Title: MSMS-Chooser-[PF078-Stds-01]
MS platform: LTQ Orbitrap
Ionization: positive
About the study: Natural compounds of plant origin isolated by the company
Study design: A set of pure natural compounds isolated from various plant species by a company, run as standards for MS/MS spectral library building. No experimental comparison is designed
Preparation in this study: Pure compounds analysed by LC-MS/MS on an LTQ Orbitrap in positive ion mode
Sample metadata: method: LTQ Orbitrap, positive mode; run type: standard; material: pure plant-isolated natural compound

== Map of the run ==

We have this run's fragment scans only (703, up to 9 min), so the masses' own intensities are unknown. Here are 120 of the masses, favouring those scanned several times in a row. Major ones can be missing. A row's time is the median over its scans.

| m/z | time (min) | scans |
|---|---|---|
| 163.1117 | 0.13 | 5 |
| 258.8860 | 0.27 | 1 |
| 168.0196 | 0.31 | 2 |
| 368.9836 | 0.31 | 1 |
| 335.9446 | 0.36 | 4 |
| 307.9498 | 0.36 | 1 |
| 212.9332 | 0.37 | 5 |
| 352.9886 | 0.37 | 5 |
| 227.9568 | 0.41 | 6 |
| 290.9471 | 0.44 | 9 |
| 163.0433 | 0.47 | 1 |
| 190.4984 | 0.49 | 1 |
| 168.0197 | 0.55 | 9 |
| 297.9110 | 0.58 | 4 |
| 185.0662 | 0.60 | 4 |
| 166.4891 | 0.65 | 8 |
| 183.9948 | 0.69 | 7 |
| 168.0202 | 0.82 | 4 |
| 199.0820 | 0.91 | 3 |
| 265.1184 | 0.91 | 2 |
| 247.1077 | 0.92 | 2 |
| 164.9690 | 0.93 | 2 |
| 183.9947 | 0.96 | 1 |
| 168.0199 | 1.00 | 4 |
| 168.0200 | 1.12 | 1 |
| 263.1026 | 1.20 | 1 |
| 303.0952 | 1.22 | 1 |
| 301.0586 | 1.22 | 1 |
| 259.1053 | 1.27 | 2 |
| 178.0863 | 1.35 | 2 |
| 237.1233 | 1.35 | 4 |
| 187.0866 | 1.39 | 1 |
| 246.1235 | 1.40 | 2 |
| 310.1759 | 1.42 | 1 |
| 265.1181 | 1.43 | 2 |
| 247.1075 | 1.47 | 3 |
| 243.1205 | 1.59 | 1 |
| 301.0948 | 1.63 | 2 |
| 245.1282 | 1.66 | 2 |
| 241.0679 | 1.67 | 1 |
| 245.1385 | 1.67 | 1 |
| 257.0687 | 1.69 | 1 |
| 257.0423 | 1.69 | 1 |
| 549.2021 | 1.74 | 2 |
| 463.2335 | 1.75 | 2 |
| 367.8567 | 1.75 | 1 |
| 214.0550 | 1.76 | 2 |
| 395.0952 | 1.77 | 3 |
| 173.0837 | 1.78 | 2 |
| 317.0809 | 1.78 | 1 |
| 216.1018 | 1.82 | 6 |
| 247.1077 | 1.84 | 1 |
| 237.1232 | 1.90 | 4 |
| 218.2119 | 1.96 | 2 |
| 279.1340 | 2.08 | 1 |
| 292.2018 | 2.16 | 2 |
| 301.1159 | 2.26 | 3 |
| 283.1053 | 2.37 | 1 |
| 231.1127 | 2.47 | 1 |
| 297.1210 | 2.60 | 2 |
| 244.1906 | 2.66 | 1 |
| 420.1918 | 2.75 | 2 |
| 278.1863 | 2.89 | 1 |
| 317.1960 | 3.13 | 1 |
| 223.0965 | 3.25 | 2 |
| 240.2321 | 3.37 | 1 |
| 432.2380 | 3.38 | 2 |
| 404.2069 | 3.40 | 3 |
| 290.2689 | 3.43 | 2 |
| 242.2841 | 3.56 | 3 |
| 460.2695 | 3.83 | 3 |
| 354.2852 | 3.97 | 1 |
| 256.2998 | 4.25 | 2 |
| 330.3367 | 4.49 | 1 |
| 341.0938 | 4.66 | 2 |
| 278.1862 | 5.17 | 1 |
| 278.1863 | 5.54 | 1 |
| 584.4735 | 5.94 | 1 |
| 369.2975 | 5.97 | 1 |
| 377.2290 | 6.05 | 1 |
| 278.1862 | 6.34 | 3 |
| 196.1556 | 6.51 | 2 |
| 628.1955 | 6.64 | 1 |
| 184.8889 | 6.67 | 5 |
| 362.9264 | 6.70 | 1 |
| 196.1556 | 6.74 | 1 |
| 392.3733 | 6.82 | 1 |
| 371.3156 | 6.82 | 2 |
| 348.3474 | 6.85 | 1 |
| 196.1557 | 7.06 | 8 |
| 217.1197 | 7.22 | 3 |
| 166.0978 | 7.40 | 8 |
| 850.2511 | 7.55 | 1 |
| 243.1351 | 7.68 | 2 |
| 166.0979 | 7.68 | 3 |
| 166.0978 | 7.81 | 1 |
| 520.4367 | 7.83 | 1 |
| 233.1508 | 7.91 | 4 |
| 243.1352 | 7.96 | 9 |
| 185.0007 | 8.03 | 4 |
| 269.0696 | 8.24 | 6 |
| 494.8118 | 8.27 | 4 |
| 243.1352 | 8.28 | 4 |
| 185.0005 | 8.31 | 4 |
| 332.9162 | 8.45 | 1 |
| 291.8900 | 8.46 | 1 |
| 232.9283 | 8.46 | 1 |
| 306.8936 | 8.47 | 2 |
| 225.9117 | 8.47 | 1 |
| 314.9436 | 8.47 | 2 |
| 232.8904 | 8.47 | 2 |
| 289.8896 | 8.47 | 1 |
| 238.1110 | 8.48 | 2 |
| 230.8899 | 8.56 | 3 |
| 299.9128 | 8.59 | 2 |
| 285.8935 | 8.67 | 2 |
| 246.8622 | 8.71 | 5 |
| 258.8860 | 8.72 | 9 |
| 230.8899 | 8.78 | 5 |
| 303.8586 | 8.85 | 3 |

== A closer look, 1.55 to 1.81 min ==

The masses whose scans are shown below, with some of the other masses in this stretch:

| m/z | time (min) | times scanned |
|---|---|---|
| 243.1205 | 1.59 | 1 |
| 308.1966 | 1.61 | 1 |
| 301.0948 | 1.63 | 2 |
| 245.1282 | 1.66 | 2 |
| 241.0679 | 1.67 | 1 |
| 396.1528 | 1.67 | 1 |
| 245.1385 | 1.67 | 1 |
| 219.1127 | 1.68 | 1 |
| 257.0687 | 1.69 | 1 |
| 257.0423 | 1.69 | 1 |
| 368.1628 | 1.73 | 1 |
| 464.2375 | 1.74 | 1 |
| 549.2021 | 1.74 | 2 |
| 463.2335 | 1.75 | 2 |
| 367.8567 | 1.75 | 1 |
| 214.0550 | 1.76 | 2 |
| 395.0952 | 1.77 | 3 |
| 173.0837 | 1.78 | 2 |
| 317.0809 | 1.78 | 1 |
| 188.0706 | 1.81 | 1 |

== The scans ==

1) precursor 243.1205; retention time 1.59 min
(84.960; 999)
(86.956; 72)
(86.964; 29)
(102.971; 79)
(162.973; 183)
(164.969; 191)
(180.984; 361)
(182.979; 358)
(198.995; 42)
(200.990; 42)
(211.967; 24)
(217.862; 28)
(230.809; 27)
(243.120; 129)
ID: Likely inorganic or metal-containing ion. Estimated probability 0.80.

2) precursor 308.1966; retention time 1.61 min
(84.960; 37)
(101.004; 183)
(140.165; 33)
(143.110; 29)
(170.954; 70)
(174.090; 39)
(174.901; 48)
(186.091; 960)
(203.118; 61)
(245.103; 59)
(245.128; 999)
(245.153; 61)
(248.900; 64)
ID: Tentative composition C16H26N3O3+. Some main peaks are unassigned, so the spectrum may be mixed.

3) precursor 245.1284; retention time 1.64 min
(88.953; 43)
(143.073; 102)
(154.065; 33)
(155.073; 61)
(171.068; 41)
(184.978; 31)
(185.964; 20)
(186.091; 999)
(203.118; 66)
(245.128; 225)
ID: The ion is C14H17N2O2+. Estimated probability 1.00.

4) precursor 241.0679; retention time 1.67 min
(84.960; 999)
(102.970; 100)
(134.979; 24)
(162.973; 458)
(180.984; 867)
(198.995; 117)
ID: Likely inorganic or metal-containing ion. Estimated probability 0.80.

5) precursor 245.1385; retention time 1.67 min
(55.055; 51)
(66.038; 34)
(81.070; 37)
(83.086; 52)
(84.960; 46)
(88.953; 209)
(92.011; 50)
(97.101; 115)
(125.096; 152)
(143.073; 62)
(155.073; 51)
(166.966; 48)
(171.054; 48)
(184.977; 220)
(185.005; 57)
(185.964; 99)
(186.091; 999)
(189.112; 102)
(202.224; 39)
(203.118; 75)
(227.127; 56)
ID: Tentative composition C12H21O5+. The call may need more than this one scan. Some main peaks are unassigned, so the spectrum may be mixed.

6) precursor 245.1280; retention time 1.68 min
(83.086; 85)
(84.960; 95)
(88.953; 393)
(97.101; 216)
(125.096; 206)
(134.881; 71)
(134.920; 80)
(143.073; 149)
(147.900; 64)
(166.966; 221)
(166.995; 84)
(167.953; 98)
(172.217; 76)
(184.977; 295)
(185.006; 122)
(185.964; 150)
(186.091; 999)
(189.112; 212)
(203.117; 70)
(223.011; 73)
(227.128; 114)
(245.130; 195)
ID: Likely formula C14H16N2O2 ([M+H]+, ion C14H17N2O2+). Estimated probability 0.76.

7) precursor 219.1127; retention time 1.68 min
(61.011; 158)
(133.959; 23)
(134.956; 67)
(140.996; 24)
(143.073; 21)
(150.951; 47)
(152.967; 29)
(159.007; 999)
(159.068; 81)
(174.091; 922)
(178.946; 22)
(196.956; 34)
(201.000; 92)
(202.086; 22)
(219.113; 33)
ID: Likely formula C12H14N2O2 ([M+H]+, ion C12H15N2O2+).

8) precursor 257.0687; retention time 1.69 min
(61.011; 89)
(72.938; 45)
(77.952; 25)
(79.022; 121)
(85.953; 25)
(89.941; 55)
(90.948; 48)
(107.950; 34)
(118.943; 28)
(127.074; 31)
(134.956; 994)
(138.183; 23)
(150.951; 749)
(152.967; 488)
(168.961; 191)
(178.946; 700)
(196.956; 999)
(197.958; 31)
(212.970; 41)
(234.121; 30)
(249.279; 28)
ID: Appears at about the same time as scan 7, and the two masses fit one molecule, C12H14N2O2, as [M+H]+ there and [M+K]+ here. So this ion is probably C12H14KN2O2+.

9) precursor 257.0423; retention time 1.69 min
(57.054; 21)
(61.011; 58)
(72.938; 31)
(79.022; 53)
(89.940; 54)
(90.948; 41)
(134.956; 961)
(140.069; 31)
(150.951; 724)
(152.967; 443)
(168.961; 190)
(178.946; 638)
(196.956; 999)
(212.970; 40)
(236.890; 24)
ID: Likely inorganic or metal-containing ion. Estimated probability 0.80.

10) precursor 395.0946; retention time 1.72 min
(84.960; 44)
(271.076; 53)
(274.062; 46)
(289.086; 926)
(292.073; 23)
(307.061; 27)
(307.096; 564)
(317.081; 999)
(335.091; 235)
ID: Tentative formulas, best first: C22H19O5S+, score 0.65.

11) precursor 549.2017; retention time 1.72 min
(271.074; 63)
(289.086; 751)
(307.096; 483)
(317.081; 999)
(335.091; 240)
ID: Tentative formulas, best first: C33H29N2O6+, score 0.38.

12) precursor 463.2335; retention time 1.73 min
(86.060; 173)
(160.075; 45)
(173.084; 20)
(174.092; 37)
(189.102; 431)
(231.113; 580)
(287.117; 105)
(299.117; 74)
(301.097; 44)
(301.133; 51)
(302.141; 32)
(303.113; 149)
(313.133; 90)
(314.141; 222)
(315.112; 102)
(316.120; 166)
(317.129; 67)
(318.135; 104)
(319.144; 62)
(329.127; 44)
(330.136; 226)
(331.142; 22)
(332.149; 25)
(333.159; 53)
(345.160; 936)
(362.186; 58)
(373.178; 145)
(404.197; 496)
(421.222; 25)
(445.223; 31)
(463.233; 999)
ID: [M+H]+ of C26H30N4O4; a weak lead is COc1ccc2[nH]c(-c3[nH]c4ccc(OC)cc4c3CCNC(C)=O)c(CCNC(C)=O)c2c1 or something close to it. Estimated probability 0.52.
Ranked candidates for C26H30N4O4 [M+H]+:
  31% COc1ccc2[nH]c(-c3[nH]c4ccc(OC)cc4c3CCNC(C)=O)c(CCNC(C)=O)c2c1
  69% other

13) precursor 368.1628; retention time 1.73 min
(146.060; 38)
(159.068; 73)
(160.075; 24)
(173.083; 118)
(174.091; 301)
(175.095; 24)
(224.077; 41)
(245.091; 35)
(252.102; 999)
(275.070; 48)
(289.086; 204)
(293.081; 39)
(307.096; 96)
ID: Tentative formulas, best first: C20H22N3O4+, score 0.09.

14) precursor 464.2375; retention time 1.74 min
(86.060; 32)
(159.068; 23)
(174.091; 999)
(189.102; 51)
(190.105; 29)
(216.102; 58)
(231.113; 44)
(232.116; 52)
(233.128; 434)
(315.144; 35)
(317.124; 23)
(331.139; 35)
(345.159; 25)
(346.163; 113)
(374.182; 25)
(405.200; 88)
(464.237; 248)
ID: [M+H]+ of C26H30N4O4; a weak lead is COc1ccc2[nH]c(-c3[nH]c4ccc(OC)cc4c3CCNC(C)=O)c(CCNC(C)=O)c2c1 or something close to it. What was isolated is the M+1 isotope of that ion. Estimated probability 0.51.

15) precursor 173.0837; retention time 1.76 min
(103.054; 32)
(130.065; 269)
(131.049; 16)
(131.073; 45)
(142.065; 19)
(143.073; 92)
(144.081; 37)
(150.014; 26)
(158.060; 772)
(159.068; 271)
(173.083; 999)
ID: Mass differences fit CH2O to 143.073. By mass alone: 130.065 C9H8N+. Commonly read as 130.065 (indole methylene), though other structures fit.

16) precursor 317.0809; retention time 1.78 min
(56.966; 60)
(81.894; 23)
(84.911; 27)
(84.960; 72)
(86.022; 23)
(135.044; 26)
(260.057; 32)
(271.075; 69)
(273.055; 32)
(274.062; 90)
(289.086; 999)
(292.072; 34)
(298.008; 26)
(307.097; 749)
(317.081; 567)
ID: The ion is C20H13O4+. Estimated probability 0.98.

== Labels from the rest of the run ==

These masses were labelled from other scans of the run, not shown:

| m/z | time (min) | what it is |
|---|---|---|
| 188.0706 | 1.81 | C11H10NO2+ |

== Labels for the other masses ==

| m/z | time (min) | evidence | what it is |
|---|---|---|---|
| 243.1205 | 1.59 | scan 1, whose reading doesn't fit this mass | not assigned |
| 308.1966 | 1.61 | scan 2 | tentatively C16H26N3O3+ (the spectrum may be mixed) |
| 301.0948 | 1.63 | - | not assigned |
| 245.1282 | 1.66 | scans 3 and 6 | probably C14H16N2O2 [M+H]+ |
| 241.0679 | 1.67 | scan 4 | probably an inorganic or metal-containing ion |
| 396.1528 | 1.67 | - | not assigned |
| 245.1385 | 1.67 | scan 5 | tentatively C12H21O5+ (the spectrum may be mixed) |
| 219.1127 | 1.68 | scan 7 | probably C12H14N2O2 [M+H]+ |
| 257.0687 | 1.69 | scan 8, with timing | probably [M+K]+ of the molecule that gives 219.1127 (C12H14N2O2) |
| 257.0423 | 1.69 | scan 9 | probably an inorganic or metal-containing ion |
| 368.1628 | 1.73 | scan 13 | not assigned |
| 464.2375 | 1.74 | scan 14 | perhaps an isotope peak of C26H31N4O4+ |
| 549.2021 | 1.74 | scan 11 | not assigned |
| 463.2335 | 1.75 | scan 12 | tentatively COc1ccc2[nH]c(-c3[nH]c4ccc(OC)cc4c3CCNC(C)=O)c(CCNC(C)=O)c2c1 or an isomer, C26H30N4O4 [M+H]+ |
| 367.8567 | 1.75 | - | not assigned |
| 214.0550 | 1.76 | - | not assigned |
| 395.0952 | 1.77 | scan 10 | not assigned |
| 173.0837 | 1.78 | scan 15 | not assigned |
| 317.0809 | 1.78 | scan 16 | C20H13O4+ |

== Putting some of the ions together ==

- At 1.68 min, 2 masses probably come from one molecule, C12H14N2O2: 219.1127 [M+H]+ and 257.0687 [M+K]+.